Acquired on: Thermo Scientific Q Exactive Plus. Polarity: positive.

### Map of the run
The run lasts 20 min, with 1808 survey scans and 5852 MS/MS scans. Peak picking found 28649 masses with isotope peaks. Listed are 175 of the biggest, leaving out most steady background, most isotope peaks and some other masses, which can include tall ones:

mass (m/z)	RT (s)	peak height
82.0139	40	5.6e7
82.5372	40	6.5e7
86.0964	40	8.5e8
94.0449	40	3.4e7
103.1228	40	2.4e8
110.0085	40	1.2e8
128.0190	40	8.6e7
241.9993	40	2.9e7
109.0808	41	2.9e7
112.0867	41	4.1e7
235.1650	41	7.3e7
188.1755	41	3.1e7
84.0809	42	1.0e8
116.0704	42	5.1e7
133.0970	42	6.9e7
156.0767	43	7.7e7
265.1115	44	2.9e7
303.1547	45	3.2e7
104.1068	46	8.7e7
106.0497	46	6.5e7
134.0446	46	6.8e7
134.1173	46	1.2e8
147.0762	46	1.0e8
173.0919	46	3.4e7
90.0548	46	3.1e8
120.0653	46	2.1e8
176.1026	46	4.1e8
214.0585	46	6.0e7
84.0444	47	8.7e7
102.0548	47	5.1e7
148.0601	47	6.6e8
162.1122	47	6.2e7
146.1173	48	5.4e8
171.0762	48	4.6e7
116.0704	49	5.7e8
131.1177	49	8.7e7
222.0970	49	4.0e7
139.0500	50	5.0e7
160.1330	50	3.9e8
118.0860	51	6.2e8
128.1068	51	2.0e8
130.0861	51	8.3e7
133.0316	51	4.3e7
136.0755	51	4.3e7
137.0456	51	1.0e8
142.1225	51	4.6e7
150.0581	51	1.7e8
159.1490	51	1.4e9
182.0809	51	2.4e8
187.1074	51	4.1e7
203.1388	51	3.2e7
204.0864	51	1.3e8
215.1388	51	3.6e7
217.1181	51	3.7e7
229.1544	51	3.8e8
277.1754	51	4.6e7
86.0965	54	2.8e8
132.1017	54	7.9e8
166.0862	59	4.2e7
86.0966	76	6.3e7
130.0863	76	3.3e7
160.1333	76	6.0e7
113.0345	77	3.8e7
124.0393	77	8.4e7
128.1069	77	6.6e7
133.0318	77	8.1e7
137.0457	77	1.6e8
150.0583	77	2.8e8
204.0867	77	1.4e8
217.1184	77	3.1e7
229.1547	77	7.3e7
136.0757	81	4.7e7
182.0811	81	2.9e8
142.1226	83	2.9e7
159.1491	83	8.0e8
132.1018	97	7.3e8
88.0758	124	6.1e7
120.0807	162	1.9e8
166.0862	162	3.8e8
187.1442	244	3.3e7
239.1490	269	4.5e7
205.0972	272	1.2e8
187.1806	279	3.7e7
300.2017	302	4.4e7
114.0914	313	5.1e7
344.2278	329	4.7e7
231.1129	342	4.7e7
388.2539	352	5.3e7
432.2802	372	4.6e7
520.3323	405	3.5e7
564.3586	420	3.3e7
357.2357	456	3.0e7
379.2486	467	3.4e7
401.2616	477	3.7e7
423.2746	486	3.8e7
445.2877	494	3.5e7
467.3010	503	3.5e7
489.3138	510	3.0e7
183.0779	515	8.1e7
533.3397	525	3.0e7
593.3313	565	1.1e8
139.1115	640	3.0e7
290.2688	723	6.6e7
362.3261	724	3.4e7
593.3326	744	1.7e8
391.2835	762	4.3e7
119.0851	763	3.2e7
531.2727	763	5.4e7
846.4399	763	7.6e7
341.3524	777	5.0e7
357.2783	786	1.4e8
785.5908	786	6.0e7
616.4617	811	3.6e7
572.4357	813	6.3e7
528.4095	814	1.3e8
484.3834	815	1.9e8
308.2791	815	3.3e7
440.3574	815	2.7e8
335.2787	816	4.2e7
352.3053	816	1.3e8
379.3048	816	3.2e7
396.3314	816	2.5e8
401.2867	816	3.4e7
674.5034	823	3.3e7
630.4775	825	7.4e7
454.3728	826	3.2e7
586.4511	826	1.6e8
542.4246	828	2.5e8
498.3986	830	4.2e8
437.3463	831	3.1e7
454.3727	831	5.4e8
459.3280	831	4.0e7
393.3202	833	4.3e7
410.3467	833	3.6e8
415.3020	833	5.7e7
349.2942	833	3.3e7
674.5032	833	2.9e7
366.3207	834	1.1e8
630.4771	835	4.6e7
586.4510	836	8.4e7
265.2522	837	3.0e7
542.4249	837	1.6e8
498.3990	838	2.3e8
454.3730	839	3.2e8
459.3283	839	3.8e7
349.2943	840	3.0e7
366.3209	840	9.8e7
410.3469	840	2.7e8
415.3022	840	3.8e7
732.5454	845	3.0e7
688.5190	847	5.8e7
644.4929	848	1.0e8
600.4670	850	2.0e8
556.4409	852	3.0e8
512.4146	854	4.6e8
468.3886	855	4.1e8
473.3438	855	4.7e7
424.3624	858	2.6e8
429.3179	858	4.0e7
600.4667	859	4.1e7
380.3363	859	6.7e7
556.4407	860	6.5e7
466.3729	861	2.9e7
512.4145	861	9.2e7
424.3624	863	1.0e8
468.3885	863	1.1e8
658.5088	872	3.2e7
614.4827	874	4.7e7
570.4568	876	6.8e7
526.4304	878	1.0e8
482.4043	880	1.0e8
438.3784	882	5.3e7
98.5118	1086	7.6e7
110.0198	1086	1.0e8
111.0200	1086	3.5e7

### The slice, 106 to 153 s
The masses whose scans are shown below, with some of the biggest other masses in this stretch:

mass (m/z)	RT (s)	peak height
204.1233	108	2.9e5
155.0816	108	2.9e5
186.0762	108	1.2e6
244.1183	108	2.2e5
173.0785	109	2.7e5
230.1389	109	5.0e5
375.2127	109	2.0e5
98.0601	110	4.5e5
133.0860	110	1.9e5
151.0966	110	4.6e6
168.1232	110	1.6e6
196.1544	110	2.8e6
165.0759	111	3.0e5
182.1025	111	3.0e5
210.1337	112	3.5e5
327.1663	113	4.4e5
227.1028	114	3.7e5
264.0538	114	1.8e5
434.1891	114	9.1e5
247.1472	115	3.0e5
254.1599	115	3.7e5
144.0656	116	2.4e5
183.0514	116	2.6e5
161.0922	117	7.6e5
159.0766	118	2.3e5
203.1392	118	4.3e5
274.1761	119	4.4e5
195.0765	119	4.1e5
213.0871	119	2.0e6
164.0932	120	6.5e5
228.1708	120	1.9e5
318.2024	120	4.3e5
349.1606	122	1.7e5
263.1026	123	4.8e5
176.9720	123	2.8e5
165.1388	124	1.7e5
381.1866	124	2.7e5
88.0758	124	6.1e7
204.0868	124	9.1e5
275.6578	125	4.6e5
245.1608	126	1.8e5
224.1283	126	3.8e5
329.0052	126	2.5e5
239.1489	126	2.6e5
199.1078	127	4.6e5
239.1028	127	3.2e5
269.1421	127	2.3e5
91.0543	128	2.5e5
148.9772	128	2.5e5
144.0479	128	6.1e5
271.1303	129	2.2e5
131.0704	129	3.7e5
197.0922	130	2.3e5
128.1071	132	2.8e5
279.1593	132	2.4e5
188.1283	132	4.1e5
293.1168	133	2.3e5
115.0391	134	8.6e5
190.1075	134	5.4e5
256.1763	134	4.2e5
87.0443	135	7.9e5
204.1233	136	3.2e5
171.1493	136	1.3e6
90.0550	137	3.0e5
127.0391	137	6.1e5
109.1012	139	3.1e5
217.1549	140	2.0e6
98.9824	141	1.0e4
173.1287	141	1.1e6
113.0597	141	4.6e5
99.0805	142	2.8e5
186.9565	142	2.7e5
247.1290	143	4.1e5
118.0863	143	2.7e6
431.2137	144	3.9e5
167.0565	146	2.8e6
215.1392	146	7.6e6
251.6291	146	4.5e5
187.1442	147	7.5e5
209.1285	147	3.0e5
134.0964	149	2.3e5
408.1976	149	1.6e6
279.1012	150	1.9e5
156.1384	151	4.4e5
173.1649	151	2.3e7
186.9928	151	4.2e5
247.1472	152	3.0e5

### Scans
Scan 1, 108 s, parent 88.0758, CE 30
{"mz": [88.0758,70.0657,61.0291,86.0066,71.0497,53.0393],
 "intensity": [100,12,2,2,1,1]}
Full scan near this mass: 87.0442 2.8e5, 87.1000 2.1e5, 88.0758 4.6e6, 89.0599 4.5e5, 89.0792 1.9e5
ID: Ion C4H10NO+, likely [M+H]+ of C4H9NO; structure open.
Assigned peaks:
  88.0758: C4H10NO+ (precursor)
  71.0497: C4H7O+ loss of NH3
  70.0657: C4H8N+ loss of H2O
  53.0393: C4H5+ loss of H2O + NH3

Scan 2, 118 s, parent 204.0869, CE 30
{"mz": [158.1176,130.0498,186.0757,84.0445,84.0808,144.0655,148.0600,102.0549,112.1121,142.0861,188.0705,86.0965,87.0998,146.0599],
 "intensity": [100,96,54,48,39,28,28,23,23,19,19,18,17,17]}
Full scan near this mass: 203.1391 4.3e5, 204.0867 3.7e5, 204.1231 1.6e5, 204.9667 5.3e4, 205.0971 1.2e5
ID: Ion C8H14NO5+, likely [M+H]+ of C8H13NO5; structure open.
Assigned peaks:
  186.0757: C8H12NO4+ loss of H2O
  148.0600: C5H10NO4+ loss of C3H4O
  144.0655: C6H10NO3+ loss of C2H4O2
  142.0861: C7H12NO2+ loss of CH2O3
  130.0498: C5H8NO3+ loss of C3H6O2
  102.0549: C4H8NO2+
  86.0965: C5H12N+
  84.0808: C5H10N+
  84.0445: C4H6NO+
Structure candidates for C8H13NO5 [M+H]+, most likely first:
  2-(propanoylamino)pentanedioic acid, CCC(=O)NC(CCC(=O)O)C(=O)O 0.24
  not listed 0.76

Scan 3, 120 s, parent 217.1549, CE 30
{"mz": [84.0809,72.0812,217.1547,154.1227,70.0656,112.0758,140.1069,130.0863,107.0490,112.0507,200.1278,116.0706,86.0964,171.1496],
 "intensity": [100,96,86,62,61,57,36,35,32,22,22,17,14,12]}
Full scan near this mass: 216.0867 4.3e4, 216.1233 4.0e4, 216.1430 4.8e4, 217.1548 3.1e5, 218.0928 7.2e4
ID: Tentatively Ornithine-C5:0, CCCCC(=O)NC(CCCN)C(=O)O or a related isomer (C10H20N2O3, [M+H]+). Likely class: Carboxylic acids and derivatives.
Assigned peaks:
  217.1547: C10H21N2O3+ (precursor)
  200.1278: C10H18NO3+ loss of NH3
  171.1496: C9H19N2O+ loss of CH2O2
  154.1227: C9H16NO+ loss of CH5NO2
  140.1069: C8H14NO+ loss of C2H7NO2
  130.0863: C6H12NO2+ loss of C4H9NO
  116.0706: C5H10NO2+
  112.0758: C6H10NO+
  107.0490: C7H7O+
  86.0964: C5H12N+
  84.0809: C5H10N+
  72.0812: C4H10N+
  70.0656: C4H8N+
Structure candidates for C10H20N2O3 [M+H]+, most likely first:
  Lys-C4:0, CCCC(=O)NC(CCCCN)C(=O)O 0.06
  Ornithine-C5:0, CCCCC(=O)NC(CCCN)C(=O)O 0.06
  not listed 0.88

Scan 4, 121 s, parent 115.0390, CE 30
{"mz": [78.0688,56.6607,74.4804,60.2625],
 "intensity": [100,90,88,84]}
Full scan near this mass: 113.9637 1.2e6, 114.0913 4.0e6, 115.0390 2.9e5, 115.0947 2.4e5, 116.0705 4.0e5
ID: Ion formula probably C5H7O3+. Possibly formed in the source. Much of the strong signal is not assigned to this ion. The spectrum may be mixed.

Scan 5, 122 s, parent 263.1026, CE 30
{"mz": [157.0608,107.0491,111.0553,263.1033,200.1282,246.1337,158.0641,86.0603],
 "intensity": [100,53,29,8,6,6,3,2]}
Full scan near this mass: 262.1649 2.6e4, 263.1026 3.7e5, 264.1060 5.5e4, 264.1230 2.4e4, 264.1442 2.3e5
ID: Ion formula probably C13H15N2O4+.
Assigned peaks:
  263.1033: C13H15N2O4+ (precursor)
  157.0608: C6H9N2O3+
  111.0553: C5H7N2O+
  107.0491: C7H7O+

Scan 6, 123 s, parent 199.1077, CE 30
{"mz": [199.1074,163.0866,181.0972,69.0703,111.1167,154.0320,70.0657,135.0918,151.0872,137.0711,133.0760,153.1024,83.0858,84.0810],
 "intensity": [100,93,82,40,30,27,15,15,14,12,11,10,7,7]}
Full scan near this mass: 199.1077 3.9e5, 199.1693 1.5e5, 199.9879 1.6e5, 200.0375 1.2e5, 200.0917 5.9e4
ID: Ion C9H15N2O3+, likely [M+H]+ of C9H14N2O3; structure open.
Assigned peaks:
  199.1074: C9H15N2O3+ (precursor)
  181.0972: C9H13N2O2+ loss of H2O
  163.0866: C9H11N2O+ loss of 2 H2O
  153.1024: C8H13N2O+ loss of CH2O2
  151.0872: C8H11N2O+ loss of CH4O2
  137.0711: C7H9N2O+ loss of C2H6O2
  135.0918: C8H11N2+ loss of CH2O2 + H2O
  133.0760: C8H9N2+
  111.1167: C8H15+ loss of CN2O3
  84.0810: C5H10N+
  83.0858: C6H11+
  70.0657: C4H8N+
  69.0703: C5H9+
Structure candidates for C9H14N2O3 [M+H]+, most likely first:
  2-Methyl-3-(2',3',4'-trihydroxybutyl)pyrazine, Cc1nccnc1CC(O)C(O)CO 0.31
  OCCc1cnc(CCO)c(CO)n1 (in silico) 0.09
  not listed 0.60

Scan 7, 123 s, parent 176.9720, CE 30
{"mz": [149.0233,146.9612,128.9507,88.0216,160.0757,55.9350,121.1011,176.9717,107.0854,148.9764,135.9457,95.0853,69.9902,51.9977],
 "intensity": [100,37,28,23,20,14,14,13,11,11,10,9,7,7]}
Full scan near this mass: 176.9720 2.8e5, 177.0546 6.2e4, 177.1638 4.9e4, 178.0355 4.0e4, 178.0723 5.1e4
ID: Likely inorganic or metal-containing ion.

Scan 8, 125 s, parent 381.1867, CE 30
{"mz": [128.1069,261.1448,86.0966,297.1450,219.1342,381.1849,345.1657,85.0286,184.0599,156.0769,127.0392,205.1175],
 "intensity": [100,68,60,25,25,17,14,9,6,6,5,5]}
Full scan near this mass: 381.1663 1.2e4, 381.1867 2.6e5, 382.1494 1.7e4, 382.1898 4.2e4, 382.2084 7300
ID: Ion formula probably C15H29N2O9+.
Assigned peaks:
  381.1849: C15H29N2O9+ (precursor)
  345.1657: C15H25N2O7+ loss of 2 H2O
  297.1450: C14H21N2O5+
  261.1448: C11H21N2O5+
  219.1342: C9H19N2O4+
  205.1175: C8H17N2O4+
  184.0599: C8H10NO4+
  128.1069: C7H14NO+
  127.0392: C6H7O3+
  86.0966: C5H12N+
  85.0286: C4H5O2+
Structure candidates for C15H28N2O9 [M+H]+, most likely first:
  CCC(C)C(NCC1(O)OCC(O)C(O)C1O)C(=O)NC(CO)C(=O)O 0.09
  CC(C)CC(NC1OC(CO)C(O)C(O)C1O)C(=O)NC(CO)C(=O)O (in silico) 0.04
  not listed 0.87

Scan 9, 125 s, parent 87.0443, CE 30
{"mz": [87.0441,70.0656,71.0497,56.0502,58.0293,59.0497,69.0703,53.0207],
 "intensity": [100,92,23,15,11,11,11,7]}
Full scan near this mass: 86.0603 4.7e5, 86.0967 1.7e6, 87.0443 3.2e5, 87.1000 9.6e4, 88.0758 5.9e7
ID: Precursor loses CO to 59.0497. Small ions: 71.0497 C4H7O+, 59.0497 C3H7O+, 58.0293 C2H4NO+.

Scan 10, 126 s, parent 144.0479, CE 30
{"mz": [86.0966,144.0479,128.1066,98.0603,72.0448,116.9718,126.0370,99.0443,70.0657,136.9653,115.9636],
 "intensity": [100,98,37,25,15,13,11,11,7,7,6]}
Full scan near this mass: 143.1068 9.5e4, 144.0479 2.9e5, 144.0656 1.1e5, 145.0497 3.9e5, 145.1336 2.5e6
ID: Small ions: 98.0603 C5H8NO+, 72.0448 C3H6NO+, 70.0657 C4H8N+. The spectrum may be mixed.

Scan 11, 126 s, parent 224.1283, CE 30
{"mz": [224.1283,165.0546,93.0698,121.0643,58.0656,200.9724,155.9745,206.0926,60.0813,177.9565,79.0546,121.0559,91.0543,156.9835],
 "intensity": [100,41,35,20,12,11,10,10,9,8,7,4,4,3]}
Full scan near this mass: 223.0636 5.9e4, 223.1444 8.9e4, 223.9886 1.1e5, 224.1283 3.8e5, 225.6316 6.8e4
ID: Composition C12H18NO3+; not identified further.
Assigned peaks:
  224.1283: C12H18NO3+ (precursor)
  165.0546: C9H9O3+ loss of C3H9N
  121.0643: C8H9O+
  93.0698: C7H9+
  91.0543: C7H7+
  79.0546: C6H7+
  60.0813: C3H10N+
  58.0656: C3H8N+

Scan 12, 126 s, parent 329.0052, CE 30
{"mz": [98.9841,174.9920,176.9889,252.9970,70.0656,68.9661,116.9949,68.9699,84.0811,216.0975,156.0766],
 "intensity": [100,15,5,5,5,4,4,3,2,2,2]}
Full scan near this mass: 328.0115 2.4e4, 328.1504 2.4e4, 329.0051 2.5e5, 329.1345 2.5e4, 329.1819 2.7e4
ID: Ion formula probably C9H19Cl3O4P+. What was isolated is the M+2 isotope of that ion.

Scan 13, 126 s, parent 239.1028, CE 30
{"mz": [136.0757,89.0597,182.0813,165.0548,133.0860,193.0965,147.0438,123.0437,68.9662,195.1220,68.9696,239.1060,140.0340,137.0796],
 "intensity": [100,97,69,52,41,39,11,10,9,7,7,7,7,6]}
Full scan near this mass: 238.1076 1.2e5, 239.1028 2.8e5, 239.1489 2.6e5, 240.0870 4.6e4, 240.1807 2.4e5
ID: Level 3: C11H14N2O4 | [M+H]+ | Gly-Tyr or isomer | NCC(=O)NC(Cc1ccc(O)cc1)C(=O)O. Belongs to Carboxylic acids and derivatives.
Assigned peaks:
  193.0965: C10H13N2O2+ loss of CH2O2
  182.0813: C9H12NO3+ loss of C2H3NO
  165.0548: C9H9O3+ loss of C2H6N2O
  147.0438: C9H7O2+ loss of C2H8N2O2
  136.0757: C8H10NO+
  123.0437: C7H7O2+

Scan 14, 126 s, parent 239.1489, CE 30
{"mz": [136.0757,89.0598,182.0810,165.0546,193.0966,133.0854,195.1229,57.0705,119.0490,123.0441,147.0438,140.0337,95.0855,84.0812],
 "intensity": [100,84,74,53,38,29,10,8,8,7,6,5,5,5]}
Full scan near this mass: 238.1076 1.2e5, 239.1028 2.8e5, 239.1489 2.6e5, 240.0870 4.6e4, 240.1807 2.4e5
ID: Composition C10H23O6+; not identified further. Much of the strong signal is not assigned to this ion. The spectrum may be mixed.

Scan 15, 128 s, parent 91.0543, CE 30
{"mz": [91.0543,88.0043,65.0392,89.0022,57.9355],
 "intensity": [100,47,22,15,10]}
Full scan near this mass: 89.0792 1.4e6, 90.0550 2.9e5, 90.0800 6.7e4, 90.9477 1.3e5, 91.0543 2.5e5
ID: Ion formula probably C7H7+. A better scan would help confirm this.

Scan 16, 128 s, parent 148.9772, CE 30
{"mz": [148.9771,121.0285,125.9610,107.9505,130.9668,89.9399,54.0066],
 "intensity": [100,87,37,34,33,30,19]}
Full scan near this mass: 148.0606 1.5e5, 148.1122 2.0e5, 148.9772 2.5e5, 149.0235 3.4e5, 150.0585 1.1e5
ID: Likely inorganic or metal-containing ion. The spectrum may be mixed.

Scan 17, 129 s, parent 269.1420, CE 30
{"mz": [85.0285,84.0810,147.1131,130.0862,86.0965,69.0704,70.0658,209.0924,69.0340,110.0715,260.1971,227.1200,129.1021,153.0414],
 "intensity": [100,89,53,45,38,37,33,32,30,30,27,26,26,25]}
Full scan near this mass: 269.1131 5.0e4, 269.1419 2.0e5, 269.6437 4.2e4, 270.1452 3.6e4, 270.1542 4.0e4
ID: Small ions: 129.1021 C6H13N2O+, 110.0715 C5H8N3+, 86.0965 C5H12N+, 84.0810 C5H10N+, 70.0658 C4H8N+, 69.0704 C5H9+, 69.0340 C4H5O+. Often a marker: 110.0715 (histidine immonium), 86.0965 (leucine or isoleucine immonium), 84.0810 (lysine or pipecolate immonium); isomers are possible.

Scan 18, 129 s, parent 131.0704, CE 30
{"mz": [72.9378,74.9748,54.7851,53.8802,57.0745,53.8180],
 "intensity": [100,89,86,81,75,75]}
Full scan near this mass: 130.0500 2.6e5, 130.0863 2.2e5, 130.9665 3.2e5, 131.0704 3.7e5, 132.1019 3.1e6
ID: Ion formula probably C6H11O3+. Much of the strong signal is not assigned to this ion. The spectrum may be mixed.

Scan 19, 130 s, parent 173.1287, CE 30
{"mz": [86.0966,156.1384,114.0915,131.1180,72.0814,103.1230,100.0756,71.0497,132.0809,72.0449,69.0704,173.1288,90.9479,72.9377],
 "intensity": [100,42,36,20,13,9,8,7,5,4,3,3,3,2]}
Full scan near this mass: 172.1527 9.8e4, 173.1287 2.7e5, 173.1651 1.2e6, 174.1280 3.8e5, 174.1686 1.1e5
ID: Ion C8H17N2O2+, likely [M+H]+ of C8H16N2O2; structure open. Likely class: Carboxylic acids and derivatives.
Assigned peaks:
  173.1288: C8H17N2O2+ (precursor)
  131.1180: C6H15N2O+ loss of C2H2O
  114.0915: C6H12NO+ loss of C2H5NO
  103.1230: C5H15N2+ loss of C3H2O2
  100.0756: C5H10NO+ loss of C3H7NO
  86.0966: C5H12N+ loss of C3H5NO2
  72.0814: C4H10N+
  71.0497: C4H7O+

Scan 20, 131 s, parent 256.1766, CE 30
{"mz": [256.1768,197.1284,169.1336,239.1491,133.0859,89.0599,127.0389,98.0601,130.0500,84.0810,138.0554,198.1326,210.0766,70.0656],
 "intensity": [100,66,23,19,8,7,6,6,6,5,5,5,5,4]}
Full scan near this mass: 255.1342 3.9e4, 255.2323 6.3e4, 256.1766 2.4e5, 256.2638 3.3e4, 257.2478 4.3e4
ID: Ion C11H22N5O2+, likely [M+H]+ of C11H21N5O2; structure open. Likely class: Carboxylic acids and derivatives.
Assigned peaks:
  256.1768: C11H22N5O2+ (precursor)
  197.1284: C10H17N2O2+ loss of CH5N3
  169.1336: C9H17N2O+ loss of C2H5N3O
  138.0554: C7H8NO2+
  98.0601: C5H8NO+
  84.0810: C5H10N+
  70.0656: C4H8N+
Structure candidates for C11H21N5O2 [M+H]+, most likely first:
  CC(C)C1NC(=O)C(CCCNC(=N)N)NC1=O (in silico) 0.15
  CC1CC(C(N)=O)NC(=O)C1CCCN=C(N)N 0.03
  CC1CC(NC(=O)CCCCN=C(N)N)C(=O)N1 0.03
  not listed 0.79

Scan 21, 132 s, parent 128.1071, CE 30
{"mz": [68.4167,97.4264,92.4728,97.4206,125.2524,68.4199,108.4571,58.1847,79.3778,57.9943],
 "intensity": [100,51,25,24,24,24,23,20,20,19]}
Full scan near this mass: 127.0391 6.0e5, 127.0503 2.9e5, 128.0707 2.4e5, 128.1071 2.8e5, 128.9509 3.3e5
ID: Composition C7H14NO+; not identified further. Possibly formed in the source. Much of the strong signal is not assigned to this ion. The spectrum may be mixed.

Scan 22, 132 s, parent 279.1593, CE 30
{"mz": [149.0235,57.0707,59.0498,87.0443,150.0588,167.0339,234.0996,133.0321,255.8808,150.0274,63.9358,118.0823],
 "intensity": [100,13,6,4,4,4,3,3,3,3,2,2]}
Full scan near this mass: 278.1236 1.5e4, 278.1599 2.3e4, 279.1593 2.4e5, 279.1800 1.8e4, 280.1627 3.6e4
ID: Ion C16H23O4+, likely [M+H]+ of C16H22O4; structure open. Likely class: Benzene and substituted derivatives.
Assigned peaks:
  149.0235: C8H5O3+
  59.0498: C3H7O+
  57.0707: C4H9+

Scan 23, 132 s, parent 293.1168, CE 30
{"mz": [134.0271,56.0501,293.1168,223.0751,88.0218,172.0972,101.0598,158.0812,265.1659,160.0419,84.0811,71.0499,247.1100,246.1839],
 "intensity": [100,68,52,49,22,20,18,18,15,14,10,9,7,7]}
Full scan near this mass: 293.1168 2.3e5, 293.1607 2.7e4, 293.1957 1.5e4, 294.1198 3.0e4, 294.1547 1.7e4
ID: Ion C11H21N2O5S+, likely [M+H]+ of C11H20N2O5S; structure open. Likely class: Carboxylic acids and derivatives.
Assigned peaks:
  293.1168: C11H21N2O5S+ (precursor)
  247.1100: C10H19N2O3S+ loss of CH2O2
  223.0751: C7H15N2O4S+ loss of C4H6O
  172.0972: C8H14NO3+
  160.0419: C6H10NO2S+
  158.0812: C7H12NO3+
  134.0271: C4H8NO2S+
  101.0598: C5H9O2+
  88.0218: C3H6NS+
  84.0811: C5H10N+
  71.0499: C4H7O+
  56.0501: C3H6N+
Structure candidates for C11H20N2O5S [M+H]+, most likely first:
  CCCC(=O)NC(CCSCC(N)C(=O)O)C(=O)O (in silico) 0.22
  not listed 0.78

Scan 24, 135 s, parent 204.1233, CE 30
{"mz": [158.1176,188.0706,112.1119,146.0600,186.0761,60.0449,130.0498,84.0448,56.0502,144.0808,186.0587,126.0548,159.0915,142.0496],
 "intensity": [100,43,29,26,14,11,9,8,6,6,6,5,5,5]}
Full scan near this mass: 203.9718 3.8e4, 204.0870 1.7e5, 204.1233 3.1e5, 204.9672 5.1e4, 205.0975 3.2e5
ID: Composition C9H18NO4+; not identified further. Likely class: Carboxylic acids and derivatives.
Assigned peaks:
  158.1176: C8H16NO2+ loss of CH2O2
  142.0496: C6H8NO3+
  130.0498: C5H8NO3+ loss of C4H10O
  126.0548: C6H8NO2+
  112.1119: C7H14N+ loss of C2H4O4
  84.0448: C4H6NO+
  60.0449: C2H6NO+
  56.0502: C3H6N+

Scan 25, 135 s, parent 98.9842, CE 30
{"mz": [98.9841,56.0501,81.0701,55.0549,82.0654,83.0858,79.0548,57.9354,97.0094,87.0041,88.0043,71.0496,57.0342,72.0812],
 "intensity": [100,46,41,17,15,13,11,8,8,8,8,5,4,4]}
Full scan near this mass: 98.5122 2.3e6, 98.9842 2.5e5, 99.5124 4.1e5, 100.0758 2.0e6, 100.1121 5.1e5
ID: No confident match or formula. The spectrum may be mixed.

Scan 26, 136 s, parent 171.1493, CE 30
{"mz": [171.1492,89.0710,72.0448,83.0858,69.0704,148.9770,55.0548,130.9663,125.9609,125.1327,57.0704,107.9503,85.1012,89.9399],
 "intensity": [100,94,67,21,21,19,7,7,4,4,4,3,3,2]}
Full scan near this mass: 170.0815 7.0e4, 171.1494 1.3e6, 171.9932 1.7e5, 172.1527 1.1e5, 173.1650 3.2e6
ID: Ion C9H19N2O+, likely [M+H]+ of C9H18N2O; structure open.
Assigned peaks:
  171.1492: C9H19N2O+ (precursor)
  89.0710: C3H9N2O+ loss of C6H10
  83.0858: C6H11+ loss of C3H8N2O
  72.0448: C3H6NO+ loss of C6H13N
  69.0704: C5H9+
  55.0548: C4H7+
Structure candidates for C9H18N2O [M+H]+, most likely first:
  3-Cyclohexyl-1,1-dimethylurea, CN(C)C(=O)NC1CCCCC1 0.27
  not listed 0.73

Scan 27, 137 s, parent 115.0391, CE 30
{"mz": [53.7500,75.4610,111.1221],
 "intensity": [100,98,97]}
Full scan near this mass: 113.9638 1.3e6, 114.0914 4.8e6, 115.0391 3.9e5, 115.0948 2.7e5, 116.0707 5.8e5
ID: Ion formula probably C5H7O3+. Another ion of the same compound would help confirm this. Much of the strong signal is not assigned to this ion. The spectrum may be mixed.

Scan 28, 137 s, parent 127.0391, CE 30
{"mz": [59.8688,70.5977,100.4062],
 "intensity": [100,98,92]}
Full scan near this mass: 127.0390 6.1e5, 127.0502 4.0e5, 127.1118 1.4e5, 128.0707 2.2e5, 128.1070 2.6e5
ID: Ion formula probably C6H7O3+. Another ion of the same compound would help confirm this. Much of the strong signal is not assigned to this ion. The spectrum may be mixed.

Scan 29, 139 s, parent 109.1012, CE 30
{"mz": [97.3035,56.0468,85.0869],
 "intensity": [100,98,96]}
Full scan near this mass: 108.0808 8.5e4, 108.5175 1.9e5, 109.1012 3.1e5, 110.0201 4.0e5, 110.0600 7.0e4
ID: Ion formula probably C8H13+. Possibly formed in the source. Much of the strong signal is not assigned to this ion. The spectrum may be mixed.

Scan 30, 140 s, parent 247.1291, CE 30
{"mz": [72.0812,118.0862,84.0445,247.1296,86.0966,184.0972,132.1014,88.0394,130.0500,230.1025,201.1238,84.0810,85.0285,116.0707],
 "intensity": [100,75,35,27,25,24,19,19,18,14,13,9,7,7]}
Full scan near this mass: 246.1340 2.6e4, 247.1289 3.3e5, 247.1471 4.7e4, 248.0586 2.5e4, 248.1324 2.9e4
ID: Level 3: related to the [M+H]+ ion of gamma-Glutamylleucine, CC(C)CC(NC(=O)CCC(N)C(=O)O)C(=O)O, with -CH2 (-14.0157 Da). Ion C10H19N2O5+, neutral C10H18N2O5. The link is tentative.
Assigned peaks:
  247.1296: C10H19N2O5+ (precursor)
  230.1025: C10H16NO5+ loss of NH3
  184.0972: C9H14NO3+ loss of CH5NO2
  132.1014: C6H14NO2+
  130.0500: C5H8NO3+
  118.0862: C5H12NO2+
  88.0394: C3H6NO2+
  86.0966: C5H12N+
  84.0445: C4H6NO+
  72.0812: C4H10N+

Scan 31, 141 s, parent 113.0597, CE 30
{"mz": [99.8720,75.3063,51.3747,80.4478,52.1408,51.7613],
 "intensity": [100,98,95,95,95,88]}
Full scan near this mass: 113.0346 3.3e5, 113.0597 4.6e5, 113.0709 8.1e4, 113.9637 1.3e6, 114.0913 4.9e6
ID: Ion formula probably C6H9O2+. A better scan would help confirm this. Much of the strong signal is not assigned to this ion. The spectrum may be mixed.

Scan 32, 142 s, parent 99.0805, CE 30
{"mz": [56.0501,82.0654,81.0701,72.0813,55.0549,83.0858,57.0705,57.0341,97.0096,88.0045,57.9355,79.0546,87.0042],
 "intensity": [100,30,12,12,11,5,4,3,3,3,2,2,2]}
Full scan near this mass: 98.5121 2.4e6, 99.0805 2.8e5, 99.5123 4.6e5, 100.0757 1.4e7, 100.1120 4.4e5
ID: Composition C6H11O+; not identified further. Much of the strong signal is not assigned to this ion. The spectrum may be mixed.

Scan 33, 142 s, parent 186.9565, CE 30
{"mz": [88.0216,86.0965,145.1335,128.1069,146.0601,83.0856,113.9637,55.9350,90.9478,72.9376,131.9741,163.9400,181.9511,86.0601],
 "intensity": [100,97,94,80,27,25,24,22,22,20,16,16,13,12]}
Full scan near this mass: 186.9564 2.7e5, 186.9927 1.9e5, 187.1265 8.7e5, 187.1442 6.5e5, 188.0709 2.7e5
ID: Likely inorganic or metal-containing ion. A better scan would help confirm this. The spectrum may be mixed.

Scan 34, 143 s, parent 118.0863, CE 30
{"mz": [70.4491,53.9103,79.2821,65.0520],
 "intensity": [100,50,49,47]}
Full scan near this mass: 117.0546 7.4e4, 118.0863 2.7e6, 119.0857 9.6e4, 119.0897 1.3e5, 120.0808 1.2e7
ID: Ion formula probably C5H12NO2+. A better scan would help confirm this. Much of the strong signal is not assigned to this ion.

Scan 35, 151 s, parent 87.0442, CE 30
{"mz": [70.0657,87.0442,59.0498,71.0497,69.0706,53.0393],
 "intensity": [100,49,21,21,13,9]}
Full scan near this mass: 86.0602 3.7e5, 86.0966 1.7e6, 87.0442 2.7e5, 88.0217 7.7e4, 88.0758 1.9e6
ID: Precursor loses CO to 59.0498. Small ions: 71.0497 C4H7O+, 59.0498 C3H7O+.

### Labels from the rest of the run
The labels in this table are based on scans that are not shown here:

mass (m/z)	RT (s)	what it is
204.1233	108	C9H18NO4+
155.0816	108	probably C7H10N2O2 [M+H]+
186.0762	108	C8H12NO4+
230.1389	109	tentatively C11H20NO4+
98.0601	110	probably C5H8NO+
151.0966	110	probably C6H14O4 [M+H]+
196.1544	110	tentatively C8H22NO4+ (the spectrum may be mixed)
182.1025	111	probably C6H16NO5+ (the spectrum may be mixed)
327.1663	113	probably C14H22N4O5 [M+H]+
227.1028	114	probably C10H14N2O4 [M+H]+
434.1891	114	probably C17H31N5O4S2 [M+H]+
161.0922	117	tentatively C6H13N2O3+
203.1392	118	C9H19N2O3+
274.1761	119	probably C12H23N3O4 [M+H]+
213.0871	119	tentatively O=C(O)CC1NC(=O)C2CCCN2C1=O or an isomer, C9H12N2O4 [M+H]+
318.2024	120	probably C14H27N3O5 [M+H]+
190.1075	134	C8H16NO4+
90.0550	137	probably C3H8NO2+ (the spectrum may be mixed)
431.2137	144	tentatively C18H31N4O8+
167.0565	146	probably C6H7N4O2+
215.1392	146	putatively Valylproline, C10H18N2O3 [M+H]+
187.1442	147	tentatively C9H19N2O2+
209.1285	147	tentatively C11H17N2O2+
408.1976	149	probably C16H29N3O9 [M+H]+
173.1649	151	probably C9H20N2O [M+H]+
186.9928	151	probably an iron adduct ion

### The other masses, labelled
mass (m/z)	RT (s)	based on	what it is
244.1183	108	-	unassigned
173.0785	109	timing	probably [M+Na]+ of the molecule that gives 151.0966 (C6H14O4)
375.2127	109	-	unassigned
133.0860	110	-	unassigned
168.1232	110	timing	probably [M+NH4]+ of the molecule that gives 151.0966 (C6H14O4)
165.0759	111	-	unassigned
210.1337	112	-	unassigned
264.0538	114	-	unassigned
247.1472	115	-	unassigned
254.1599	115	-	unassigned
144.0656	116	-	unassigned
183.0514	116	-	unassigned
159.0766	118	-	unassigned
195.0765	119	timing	probably [M+H-H2O]+ of the molecule that gives 213.0871 (tentatively O=C(O)CC1NC(=O)C2CCCN2C1=O or an isomer)
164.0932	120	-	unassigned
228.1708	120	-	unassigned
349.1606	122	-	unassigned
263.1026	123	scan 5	tentatively C13H15N2O4+
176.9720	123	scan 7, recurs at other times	probably an inorganic or metal-containing ion (perhaps background, or a peak's tail)
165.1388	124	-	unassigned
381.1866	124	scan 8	tentatively C15H29N2O9+
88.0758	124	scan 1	probably C4H9NO [M+H]+
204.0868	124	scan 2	probably C8H13NO5 [M+H]+
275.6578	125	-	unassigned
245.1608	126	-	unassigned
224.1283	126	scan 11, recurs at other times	C12H18NO3+ (perhaps background, or a peak's tail)
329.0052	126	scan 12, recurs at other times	perhaps an isotope peak of C9H19Cl3O4P+ (perhaps background, or a peak's tail)
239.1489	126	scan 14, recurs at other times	probably C10H23O6+ (the spectrum may be mixed) (perhaps background, or a peak's tail)
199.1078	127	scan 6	probably C9H14N2O3 [M+H]+
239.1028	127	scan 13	tentatively Gly-Tyr or an isomer, C11H14N2O4 [M+H]+
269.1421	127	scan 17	unassigned
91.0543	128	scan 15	tentatively C7H7+
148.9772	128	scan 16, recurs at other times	probably an inorganic or metal-containing ion (perhaps background, or a peak's tail)
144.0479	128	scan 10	unassigned
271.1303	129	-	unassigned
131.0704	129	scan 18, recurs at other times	tentatively C6H11O3+ (the spectrum may be mixed) (perhaps background, or a peak's tail)
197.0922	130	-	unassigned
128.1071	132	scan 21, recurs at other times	probably C7H14NO+ (the spectrum may be mixed) (perhaps background, or a peak's tail)
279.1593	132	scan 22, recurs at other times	probably C16H22O4 [M+H]+ (perhaps background, or a peak's tail)
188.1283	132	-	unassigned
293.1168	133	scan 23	probably C11H20N2O5S [M+H]+
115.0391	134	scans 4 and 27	tentatively C5H7O3+ (the spectrum may be mixed)
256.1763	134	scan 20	probably C11H21N5O2 [M+H]+
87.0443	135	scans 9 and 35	unassigned
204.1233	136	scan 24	C9H18NO4+
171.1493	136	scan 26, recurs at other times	probably C9H18N2O [M+H]+ (perhaps background, or a peak's tail)
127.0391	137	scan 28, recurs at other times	tentatively C6H7O3+ (the spectrum may be mixed) (perhaps background, or a peak's tail)
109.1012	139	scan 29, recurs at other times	tentatively C8H13+ (the spectrum may be mixed) (perhaps background, or a peak's tail)
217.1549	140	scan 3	tentatively Ornithine-C5:0 or an isomer, C10H20N2O3 [M+H]+
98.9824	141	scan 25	unassigned
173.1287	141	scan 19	probably C8H16N2O2 [M+H]+
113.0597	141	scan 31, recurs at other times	tentatively C6H9O2+ (the spectrum may be mixed) (perhaps background, or a peak's tail)
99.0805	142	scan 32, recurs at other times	probably C6H11O+ (the spectrum may be mixed) (perhaps background, or a peak's tail)
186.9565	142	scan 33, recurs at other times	probably an inorganic or metal-containing ion (perhaps background, or a peak's tail)
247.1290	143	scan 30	probably C10H18N2O5 [M+H]+
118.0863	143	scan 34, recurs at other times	tentatively C5H12NO2+ (the spectrum may be mixed) (perhaps background, or a peak's tail)
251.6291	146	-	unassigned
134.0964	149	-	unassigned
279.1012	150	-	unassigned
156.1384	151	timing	probably [M+H-NH3]+ of the molecule that gives 173.1649 (C9H20N2O)
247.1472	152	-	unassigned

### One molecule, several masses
- At 110 s, 3 masses probably come from one molecule, C6H14O4: 151.0966 [M+H]+, 173.0785 [M+Na]+ and 168.1232 [M+NH4]+.
- At 119 s, 2 masses probably come from one molecule, tentatively O=C(O)CC1NC(=O)C2CCCN2C1=O or an isomer (C9H12N2O4): 213.0871 [M+H]+ and 195.0765 [M+H-H2O]+.
- At 151 s, 2 masses probably come from one molecule, C9H20N2O: 173.1649 [M+H]+ and 156.1384 [M+H-NH3]+.